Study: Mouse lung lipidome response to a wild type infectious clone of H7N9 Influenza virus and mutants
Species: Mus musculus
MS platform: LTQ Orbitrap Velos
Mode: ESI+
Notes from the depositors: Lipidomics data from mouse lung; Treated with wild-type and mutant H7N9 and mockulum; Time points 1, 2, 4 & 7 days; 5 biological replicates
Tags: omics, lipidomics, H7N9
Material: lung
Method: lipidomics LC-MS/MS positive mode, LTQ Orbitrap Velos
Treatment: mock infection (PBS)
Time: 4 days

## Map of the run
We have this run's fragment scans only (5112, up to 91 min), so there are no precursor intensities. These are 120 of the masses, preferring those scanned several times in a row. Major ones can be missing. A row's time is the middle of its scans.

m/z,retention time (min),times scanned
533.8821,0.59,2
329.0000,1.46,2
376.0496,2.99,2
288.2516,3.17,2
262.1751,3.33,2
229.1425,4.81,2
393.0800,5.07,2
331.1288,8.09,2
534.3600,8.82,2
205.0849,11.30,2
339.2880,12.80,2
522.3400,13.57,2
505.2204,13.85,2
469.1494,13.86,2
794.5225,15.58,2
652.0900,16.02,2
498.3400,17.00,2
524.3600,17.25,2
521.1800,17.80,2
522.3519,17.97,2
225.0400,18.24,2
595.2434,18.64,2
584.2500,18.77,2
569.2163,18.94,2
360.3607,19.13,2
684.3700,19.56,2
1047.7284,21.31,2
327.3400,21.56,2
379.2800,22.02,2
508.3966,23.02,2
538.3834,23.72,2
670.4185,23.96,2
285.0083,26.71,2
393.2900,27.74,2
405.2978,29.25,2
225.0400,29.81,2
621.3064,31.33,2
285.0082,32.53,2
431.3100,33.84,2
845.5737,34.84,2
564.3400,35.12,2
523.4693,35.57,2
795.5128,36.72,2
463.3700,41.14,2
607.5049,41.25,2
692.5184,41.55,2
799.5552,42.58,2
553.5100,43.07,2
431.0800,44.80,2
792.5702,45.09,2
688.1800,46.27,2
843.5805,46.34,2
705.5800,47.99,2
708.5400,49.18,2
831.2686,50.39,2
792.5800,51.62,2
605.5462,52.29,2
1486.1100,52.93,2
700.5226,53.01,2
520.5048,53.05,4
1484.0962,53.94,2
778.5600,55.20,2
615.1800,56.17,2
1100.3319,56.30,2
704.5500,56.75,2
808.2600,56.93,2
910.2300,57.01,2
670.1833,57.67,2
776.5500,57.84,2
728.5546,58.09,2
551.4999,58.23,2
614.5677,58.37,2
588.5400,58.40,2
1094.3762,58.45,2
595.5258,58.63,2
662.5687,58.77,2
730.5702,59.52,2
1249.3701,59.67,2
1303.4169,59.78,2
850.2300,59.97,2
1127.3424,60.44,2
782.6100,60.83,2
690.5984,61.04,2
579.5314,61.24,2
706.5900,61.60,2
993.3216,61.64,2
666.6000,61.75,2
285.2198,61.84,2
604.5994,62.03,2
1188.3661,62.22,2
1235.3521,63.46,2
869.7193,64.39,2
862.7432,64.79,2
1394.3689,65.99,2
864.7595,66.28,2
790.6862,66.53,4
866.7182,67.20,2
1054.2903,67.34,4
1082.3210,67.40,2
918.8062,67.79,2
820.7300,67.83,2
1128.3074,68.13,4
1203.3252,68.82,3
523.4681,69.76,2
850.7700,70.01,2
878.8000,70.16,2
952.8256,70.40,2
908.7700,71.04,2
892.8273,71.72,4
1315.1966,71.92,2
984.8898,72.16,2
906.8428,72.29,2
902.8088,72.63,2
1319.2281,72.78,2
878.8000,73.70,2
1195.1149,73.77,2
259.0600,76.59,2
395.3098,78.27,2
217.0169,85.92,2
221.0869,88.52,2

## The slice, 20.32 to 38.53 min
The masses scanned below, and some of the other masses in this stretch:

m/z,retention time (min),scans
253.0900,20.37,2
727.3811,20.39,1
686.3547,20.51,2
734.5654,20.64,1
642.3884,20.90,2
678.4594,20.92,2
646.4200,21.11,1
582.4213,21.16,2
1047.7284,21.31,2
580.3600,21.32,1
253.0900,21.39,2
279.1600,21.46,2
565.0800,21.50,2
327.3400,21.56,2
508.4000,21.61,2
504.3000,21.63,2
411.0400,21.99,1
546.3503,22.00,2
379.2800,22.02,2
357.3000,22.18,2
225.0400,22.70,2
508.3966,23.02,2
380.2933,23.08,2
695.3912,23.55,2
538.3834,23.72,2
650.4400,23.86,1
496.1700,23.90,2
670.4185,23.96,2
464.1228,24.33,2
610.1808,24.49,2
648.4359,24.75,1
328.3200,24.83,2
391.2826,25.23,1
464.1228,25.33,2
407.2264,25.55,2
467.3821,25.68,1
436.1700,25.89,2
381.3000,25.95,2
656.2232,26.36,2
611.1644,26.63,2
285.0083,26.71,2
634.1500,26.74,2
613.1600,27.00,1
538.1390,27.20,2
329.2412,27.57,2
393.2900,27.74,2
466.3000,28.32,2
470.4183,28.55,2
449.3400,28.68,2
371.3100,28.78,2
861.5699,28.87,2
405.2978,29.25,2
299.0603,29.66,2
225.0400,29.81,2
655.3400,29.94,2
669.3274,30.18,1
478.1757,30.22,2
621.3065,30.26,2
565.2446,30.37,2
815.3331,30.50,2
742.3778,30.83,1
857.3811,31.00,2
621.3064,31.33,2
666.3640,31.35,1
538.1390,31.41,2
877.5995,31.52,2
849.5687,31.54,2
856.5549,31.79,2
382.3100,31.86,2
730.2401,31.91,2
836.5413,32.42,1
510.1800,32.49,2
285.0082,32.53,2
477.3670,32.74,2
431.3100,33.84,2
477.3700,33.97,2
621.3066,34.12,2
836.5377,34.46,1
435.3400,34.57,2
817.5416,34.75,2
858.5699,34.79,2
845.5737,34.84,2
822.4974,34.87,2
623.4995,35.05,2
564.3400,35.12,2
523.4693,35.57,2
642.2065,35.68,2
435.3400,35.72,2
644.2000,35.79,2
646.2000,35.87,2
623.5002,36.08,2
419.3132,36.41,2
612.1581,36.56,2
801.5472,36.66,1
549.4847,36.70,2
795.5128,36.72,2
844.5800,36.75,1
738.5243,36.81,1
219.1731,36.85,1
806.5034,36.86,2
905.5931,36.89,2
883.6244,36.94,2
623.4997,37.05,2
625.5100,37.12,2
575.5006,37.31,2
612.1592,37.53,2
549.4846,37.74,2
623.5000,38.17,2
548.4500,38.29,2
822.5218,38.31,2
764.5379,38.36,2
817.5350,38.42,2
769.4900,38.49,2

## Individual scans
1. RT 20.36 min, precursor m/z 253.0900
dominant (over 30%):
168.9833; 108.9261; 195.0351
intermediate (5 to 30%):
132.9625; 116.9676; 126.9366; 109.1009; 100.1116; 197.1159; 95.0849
By mass alone: 109.1009 C8H13+, 95.0849 C7H11+. No formula scored well. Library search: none.

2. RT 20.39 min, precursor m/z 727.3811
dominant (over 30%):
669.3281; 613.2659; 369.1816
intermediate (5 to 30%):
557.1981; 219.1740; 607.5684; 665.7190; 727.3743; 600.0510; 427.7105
Formula candidates: C32H59N2O16+ 0.09. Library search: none.

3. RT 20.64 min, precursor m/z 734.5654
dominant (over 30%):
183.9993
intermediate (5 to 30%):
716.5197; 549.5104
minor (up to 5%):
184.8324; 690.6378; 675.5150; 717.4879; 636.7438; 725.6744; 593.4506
Ion formula probably C40H81NO8P+. A better scan would help confirm this.
Peak assignments: 183.9993 = C3H7NO6P+

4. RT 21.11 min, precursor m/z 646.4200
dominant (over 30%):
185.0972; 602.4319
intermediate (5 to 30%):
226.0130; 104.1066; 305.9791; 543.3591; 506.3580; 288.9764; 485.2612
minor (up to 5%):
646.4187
Neutral losses: CO2 to 602.4319. By mass alone: 104.1066 C5H14NO+. No formula scored well. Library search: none.

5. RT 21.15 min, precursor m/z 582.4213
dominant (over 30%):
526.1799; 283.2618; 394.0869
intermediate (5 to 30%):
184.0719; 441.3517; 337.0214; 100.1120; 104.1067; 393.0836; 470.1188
By mass alone: 104.1067 C5H14NO+, 100.1120 C6H14N+. No formula scored well. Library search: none.

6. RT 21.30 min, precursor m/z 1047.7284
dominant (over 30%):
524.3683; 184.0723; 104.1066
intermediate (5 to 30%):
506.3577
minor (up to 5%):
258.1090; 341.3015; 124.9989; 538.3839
The ion is C52H109N2O14P2+. Likely class: Glycerophospholipids.
Peak assignments: 104.1066 = C5H14NO+ | 184.0723 = C5H15NO4P+ | 506.3577 = C26H53NO6P+

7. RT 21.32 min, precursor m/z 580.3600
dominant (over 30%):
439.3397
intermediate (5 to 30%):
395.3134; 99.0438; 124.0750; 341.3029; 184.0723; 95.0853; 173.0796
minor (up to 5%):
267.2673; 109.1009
The ion is C28H55NO9P+. Likely class: Glycerophospholipids.
Peak assignments: 95.0853 = C7H11+ | 99.0438 = C5H7O2+ | 109.1009 = C8H13+ | 124.0750 = C7H10NO+ | 173.0796 = C8H13O4+ | 184.0723 = C5H15NO4P+ | 267.2673 = C18H35O+ | 341.3029 = C21H41O3+ | 395.3134 = C24H43O4+ | 439.3397 = C26H47O5+

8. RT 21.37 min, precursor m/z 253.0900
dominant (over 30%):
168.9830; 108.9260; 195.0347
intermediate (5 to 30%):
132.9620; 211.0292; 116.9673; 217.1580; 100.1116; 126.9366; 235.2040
No formula scored well. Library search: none.

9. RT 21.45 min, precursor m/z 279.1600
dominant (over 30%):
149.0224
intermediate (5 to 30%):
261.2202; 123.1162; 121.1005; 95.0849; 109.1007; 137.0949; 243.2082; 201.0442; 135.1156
By mass alone: 135.1156 C10H15+, 123.1162 C9H15+, 121.1005 C9H13+, 109.1007 C8H13+, 95.0849 C7H11+. Formula candidates: C13H27O4S+ 0.33. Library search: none.

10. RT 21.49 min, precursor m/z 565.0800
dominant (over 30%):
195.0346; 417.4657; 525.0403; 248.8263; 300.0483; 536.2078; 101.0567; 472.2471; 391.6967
Ion formula probably C16H27N2O16P2+. A better scan would help confirm this.

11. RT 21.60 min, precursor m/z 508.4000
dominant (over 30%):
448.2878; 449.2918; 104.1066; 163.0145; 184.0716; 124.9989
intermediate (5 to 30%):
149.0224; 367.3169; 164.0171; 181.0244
By mass alone: 104.1066 C5H14NO+. No formula scored well. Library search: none.

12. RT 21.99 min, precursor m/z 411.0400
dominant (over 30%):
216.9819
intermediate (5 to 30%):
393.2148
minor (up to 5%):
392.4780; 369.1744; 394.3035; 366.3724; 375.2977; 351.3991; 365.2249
Formula candidates: C12H16N2O12P+ 0.14. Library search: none.

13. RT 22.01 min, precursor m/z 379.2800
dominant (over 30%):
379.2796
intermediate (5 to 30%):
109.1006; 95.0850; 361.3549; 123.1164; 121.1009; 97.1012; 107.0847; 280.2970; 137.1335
Likely the lipid MG 18:1 (C21H40O4, [M+Na]+). Another ion of the same compound would help confirm this.
Peak assignments: 95.0850 = C7H11+ | 97.1012 = C7H13+ | 107.0847 = C8H11+ | 109.1006 = C8H13+ | 121.1009 = C9H13+ | 123.1164 = C9H15+ | 379.2796 = C21H40NaO4+ precursor

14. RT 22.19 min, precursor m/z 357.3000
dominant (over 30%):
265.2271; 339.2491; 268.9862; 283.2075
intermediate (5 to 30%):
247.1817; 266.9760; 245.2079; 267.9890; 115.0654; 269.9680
Ion formula probably C21H41O4+. A better scan would help confirm this. Some main peaks are unassigned, so the spectrum may be mixed.

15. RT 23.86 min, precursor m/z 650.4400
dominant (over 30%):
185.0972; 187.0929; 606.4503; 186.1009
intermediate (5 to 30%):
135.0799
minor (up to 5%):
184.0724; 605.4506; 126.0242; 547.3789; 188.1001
Neutral losses: CO2 to 606.4503. By mass alone: 135.0799 C9H11O+. No formula scored well. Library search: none.

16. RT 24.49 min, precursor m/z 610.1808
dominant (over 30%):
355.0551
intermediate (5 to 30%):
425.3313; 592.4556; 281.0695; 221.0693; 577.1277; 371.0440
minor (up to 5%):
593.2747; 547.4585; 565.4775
Reads as siloxane background ion. A better scan would help confirm this.

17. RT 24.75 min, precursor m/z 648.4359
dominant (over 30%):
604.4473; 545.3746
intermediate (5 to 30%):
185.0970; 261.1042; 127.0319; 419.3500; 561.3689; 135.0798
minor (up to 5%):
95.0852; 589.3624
Neutral losses: CO2 to 604.4473. By mass alone: 135.0798 C9H11O+. No formula scored well. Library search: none.

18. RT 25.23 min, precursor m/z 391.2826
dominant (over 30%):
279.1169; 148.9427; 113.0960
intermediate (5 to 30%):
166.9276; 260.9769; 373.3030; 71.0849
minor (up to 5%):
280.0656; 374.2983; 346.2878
By mass alone: 113.0960 C7H13O+, 71.0849 C5H11+. No formula scored well. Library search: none.

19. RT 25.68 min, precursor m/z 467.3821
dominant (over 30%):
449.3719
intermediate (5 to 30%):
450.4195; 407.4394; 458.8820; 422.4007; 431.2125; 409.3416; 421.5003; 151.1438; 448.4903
Ion formula probably C27H51N2O4+.

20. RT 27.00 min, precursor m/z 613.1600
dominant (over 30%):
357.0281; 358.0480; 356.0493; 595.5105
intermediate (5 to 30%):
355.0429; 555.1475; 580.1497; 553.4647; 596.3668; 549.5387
Formula candidates: C27H30N2NaO13+ 0.19. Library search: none.

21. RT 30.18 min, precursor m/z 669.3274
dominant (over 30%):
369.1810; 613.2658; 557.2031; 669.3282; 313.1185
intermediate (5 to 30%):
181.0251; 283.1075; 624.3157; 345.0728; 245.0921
Neutral losses: C4H8 to 613.2658. Formula candidates: C41H46N2NaO5+ 0.15. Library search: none.

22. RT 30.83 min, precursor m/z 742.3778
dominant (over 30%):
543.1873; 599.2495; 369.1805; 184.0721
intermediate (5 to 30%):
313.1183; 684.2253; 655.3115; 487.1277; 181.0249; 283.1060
Ion C39H49FN9O5+; neutral C39H48FN9O5, RDBE 20; structure open.
Peak assignments: 181.0249 = C4H6FN2O5+ | 543.1873 = C27H24FN8O4+ | 599.2495 = C31H32FN8O4+ | 655.3115 = C35H40FN8O4+ (loss of C4H9NO)

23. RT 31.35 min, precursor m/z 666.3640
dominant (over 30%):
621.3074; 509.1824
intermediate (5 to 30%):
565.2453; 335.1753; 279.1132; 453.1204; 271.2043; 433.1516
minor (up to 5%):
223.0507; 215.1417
Neutral losses: C2H7N to 621.3074. Formula candidates: C29H57NNaO14+ 0.13. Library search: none.

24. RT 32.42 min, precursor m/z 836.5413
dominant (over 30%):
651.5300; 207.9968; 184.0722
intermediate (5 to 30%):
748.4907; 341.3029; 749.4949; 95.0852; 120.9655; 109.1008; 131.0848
Lipid: PS 40:6 (C46H78NO10P, [M+H]+).
Peak assignments: 95.0852 = C7H11+ | 109.1008 = C8H13+ | 131.0848 = C10H11+ | 341.3029 = C21H41O3+ | 748.4907 = C42H71NO8P+ (loss of C4H8O2)

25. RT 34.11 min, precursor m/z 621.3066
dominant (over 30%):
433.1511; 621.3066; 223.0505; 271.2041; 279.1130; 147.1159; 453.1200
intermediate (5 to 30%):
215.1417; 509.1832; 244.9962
Likely formula C33H50O7P2 ([M+H]+, ion C33H51O7P2+). Likely class: Benzene and substituted derivatives.
Peak assignments: 147.1159 = C11H15+ | 215.1417 = C15H19O+ | 223.0505 = C11H12O3P+ | 244.9962 = C5H11O7P2+ | 271.2041 = C19H27O+ | 279.1130 = C15H20O3P+ | 433.1511 = C19H31O7P2+ | 453.1200 = C21H27O7P2+ | 509.1832 = C25H35O7P2+ | 621.3066 = C33H51O7P2+ precursor

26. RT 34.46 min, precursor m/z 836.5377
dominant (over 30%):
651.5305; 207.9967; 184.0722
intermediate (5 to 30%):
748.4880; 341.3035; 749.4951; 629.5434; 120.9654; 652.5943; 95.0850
Level 3: PS 40:6 | C46H78NO10P | [M+H]+.
Peak assignments: 95.0850 = C7H11+ | 341.3035 = C21H41O3+ | 748.4880 = C42H71NO8P+ (loss of C4H8O2)

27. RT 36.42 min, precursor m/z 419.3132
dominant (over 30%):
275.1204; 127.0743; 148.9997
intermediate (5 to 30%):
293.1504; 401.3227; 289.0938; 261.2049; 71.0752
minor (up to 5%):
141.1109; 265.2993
The ion is C26H43O4+. A better scan would help confirm this. Some main peaks are unassigned, so the spectrum may be mixed.

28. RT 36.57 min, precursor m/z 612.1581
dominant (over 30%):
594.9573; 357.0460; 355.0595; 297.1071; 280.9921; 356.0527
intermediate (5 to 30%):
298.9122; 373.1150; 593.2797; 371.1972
Reads as siloxane background ion. A better scan would help confirm this.

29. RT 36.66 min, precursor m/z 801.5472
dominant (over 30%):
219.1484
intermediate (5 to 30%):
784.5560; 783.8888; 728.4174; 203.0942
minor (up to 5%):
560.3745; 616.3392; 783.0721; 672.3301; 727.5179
Ion formula probably C48H73N4O6+. Another ion of the same compound would help confirm this.
Peak assignments: 219.1484 = C13H19N2O+

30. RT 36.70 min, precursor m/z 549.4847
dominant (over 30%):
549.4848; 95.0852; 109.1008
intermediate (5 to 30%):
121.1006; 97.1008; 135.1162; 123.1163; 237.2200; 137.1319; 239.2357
The ion is C35H65O4+.
Peak assignments: 95.0852 = C7H11+ | 97.1008 = C7H13+ | 109.1008 = C8H13+ | 121.1006 = C9H13+ | 123.1163 = C9H15+ | 135.1162 = C10H15+ | 137.1319 = C10H17+ | 237.2200 = C16H29O+ | 239.2357 = C16H31O+ | 549.4848 = C35H65O4+ precursor

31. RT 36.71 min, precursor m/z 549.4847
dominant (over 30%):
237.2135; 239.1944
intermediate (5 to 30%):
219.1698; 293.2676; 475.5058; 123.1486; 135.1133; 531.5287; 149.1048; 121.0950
The ion is C35H65O4+. A better scan would help confirm this.

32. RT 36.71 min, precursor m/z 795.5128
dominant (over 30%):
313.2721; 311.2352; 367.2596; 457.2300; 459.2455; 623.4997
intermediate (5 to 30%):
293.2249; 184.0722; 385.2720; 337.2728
Likely formula C44H77O11P ([M+H-H2O]+, ion C44H76O10P+). Likely class: Glycerophospholipids.
Peak assignments: 293.2249 = C22H29+ | 311.2352 = C22H31O+ | 313.2721 = C19H37O3+ | 337.2728 = C21H37O3+ | 367.2596 = C18H40O5P+ | 385.2720 = C25H37O3+

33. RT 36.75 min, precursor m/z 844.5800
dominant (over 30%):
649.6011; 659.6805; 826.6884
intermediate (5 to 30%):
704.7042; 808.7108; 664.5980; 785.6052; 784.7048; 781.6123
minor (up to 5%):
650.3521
Ion formula probably C49H83NO8P+.

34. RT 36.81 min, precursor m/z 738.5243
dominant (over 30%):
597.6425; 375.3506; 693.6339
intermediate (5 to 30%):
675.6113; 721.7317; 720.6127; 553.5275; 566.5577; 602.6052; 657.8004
Ion formula probably C38H77NO10P+. A better scan would help confirm this. Some main peaks are unassigned, so the spectrum may be mixed.

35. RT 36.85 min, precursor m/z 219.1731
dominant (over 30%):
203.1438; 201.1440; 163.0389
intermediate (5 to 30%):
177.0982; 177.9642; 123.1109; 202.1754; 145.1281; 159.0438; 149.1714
Ion formula probably C15H23O+. The call may need more than this one scan. Some main peaks are unassigned, so the spectrum may be mixed.

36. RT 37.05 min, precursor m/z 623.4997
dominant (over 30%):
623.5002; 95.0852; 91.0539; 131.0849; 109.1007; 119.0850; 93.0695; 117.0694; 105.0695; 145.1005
Likely formula C41H68O5 ([M+H-H2O]+, ion C41H67O4+).
Peak assignments: 91.0539 = C7H7+ | 93.0695 = C7H9+ | 95.0852 = C7H11+ | 105.0695 = C8H9+ | 109.1007 = C8H13+ | 117.0694 = C9H9+ | 119.0850 = C9H11+ | 131.0849 = C10H11+ | 145.1005 = C11H13+ | 623.5002 = C41H67O4+ precursor

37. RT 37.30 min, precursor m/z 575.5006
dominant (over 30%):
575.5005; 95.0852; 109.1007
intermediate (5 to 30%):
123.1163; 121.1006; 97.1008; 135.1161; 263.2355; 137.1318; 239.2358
The ion is C37H67O4+.
Peak assignments: 95.0852 = C7H11+ | 97.1008 = C7H13+ | 109.1007 = C8H13+ | 121.1006 = C9H13+ | 123.1163 = C9H15+ | 135.1161 = C10H15+ | 137.1318 = C10H17+ | 239.2358 = C16H31O+ | 263.2355 = C18H31O+ | 575.5005 = C37H67O4+ precursor

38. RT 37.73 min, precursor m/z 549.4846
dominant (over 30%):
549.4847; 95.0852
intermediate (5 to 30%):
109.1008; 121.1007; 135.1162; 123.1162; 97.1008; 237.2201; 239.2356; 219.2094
The ion is C35H65O4+.
Peak assignments: 95.0852 = C7H11+ | 97.1008 = C7H13+ | 109.1008 = C8H13+ | 121.1007 = C9H13+ | 123.1162 = C9H15+ | 135.1162 = C10H15+ | 219.2094 = C16H27+ | 237.2201 = C16H29O+ | 239.2356 = C16H31O+ | 549.4847 = C35H65O4+ precursor

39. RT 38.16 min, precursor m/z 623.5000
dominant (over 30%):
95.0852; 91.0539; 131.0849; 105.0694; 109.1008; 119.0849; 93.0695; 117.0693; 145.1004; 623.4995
Likely formula C41H68O5 ([M+H-H2O]+, ion C41H67O4+). Likely class: Glycerolipids.
Peak assignments: 91.0539 = C7H7+ | 93.0695 = C7H9+ | 95.0852 = C7H11+ | 105.0694 = C8H9+ | 109.1008 = C8H13+ | 117.0693 = C9H9+ | 119.0849 = C9H11+ | 131.0849 = C10H11+ | 145.1004 = C11H13+ | 623.4995 = C41H67O4+ precursor

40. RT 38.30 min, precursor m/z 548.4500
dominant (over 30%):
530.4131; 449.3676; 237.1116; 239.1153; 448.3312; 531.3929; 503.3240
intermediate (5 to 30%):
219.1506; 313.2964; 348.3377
Formula candidates: C30H62NO7+ 0.31. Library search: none.

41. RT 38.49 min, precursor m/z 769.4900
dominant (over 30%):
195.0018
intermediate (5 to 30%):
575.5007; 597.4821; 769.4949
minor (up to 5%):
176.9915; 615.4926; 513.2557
Likely formula C40H75O10P ([M+Na]+, ion C40H75NaO10P+). Likely class: Glycerophospholipids.
Peak assignments: 195.0018 = C3H9NaO6P+ | 769.4949 = C40H75NaO10P+ precursor

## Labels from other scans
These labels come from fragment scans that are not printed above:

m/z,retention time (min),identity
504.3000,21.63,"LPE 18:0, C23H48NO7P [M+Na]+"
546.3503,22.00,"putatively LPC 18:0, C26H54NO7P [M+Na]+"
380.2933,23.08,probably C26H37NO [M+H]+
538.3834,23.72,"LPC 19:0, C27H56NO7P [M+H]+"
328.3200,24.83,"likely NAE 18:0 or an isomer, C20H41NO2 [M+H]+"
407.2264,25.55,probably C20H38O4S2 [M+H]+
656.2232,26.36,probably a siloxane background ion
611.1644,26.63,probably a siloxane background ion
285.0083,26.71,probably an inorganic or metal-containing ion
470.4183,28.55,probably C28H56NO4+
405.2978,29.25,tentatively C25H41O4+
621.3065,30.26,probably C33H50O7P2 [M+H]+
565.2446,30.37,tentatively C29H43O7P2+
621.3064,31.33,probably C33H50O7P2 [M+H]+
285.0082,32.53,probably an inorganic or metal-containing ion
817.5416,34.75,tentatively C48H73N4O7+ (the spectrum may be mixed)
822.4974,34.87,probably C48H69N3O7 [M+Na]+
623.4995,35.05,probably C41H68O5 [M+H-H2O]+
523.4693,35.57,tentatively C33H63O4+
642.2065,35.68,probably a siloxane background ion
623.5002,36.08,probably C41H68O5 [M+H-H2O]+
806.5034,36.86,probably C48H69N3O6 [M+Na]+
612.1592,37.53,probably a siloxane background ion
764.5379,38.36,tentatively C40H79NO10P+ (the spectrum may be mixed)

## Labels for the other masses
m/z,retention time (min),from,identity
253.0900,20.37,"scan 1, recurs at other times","not assigned (perhaps background, or a peak's tail)"
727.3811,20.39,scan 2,not assigned
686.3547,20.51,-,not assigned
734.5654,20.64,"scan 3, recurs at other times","tentatively C40H81NO8P+ (perhaps background, or a peak's tail)"
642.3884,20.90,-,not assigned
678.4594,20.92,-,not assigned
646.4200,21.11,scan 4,not assigned
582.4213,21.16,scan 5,not assigned
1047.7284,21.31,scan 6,C52H109N2O14P2+
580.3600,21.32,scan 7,C28H55NO9P+
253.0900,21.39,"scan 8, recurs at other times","not assigned (perhaps background, or a peak's tail)"
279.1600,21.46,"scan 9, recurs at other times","not assigned (perhaps background, or a peak's tail)"
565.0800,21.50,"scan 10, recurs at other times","tentatively C16H27N2O16P2+ (perhaps background, or a peak's tail)"
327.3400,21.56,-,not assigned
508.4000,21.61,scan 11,not assigned
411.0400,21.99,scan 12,not assigned
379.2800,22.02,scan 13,"likely MG 18:1, C21H40O4 [M+Na]+"
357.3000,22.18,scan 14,tentatively C21H41O4+ (the spectrum may be mixed)
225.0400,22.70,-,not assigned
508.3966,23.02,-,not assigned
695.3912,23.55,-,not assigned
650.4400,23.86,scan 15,not assigned
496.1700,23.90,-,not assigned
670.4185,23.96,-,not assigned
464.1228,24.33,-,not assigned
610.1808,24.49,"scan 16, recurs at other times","probably a siloxane background ion (perhaps background, or a peak's tail)"
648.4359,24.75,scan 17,not assigned
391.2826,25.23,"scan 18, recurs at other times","not assigned (perhaps background, or a peak's tail)"
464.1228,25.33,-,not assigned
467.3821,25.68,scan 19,tentatively C27H51N2O4+
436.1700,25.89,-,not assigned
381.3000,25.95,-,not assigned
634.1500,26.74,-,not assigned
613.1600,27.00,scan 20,not assigned
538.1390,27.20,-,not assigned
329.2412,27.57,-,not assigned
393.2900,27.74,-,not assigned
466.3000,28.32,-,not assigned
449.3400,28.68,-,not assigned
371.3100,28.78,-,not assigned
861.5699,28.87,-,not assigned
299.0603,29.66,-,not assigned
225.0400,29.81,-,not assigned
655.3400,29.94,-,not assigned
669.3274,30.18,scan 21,not assigned
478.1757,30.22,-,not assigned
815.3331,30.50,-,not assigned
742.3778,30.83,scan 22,C39H49FN9O5+
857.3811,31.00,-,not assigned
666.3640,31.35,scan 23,not assigned
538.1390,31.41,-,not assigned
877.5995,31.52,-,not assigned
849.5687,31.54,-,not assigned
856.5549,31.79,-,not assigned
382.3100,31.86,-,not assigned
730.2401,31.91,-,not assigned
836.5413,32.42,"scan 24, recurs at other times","PS 40:6, C46H78NO10P [M+H]+ (perhaps background, or a peak's tail)"
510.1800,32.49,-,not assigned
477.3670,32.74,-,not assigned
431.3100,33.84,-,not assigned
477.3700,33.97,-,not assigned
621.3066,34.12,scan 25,probably C33H50O7P2 [M+H]+
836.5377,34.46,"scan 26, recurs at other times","PS 40:6, C46H78NO10P [M+H]+ (perhaps background, or a peak's tail)"
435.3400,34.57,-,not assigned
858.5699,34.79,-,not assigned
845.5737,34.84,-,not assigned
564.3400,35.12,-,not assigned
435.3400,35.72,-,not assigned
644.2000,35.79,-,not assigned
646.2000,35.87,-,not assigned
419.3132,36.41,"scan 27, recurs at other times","probably C26H43O4+ (the spectrum may be mixed) (perhaps background, or a peak's tail)"
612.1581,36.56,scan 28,probably a siloxane background ion
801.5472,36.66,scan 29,tentatively C48H73N4O6+
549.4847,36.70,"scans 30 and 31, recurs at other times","C35H65O4+ (perhaps background, or a peak's tail)"
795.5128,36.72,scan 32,probably C44H77O11P [M+H-H2O]+
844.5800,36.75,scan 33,tentatively C49H83NO8P+
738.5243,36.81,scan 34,tentatively C38H77NO10P+ (the spectrum may be mixed)
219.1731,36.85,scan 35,tentatively C15H23O+ (the spectrum may be mixed)
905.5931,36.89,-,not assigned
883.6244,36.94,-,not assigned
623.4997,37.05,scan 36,probably C41H68O5 [M+H-H2O]+
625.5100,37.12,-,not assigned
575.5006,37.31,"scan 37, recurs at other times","C37H67O4+ (perhaps background, or a peak's tail)"
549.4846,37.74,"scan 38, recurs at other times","C35H65O4+ (perhaps background, or a peak's tail)"
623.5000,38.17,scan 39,probably C41H68O5 [M+H-H2O]+
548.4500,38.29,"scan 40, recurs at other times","not assigned (perhaps background, or a peak's tail)"
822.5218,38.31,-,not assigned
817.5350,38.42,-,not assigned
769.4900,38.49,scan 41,probably C40H75O10P [M+Na]+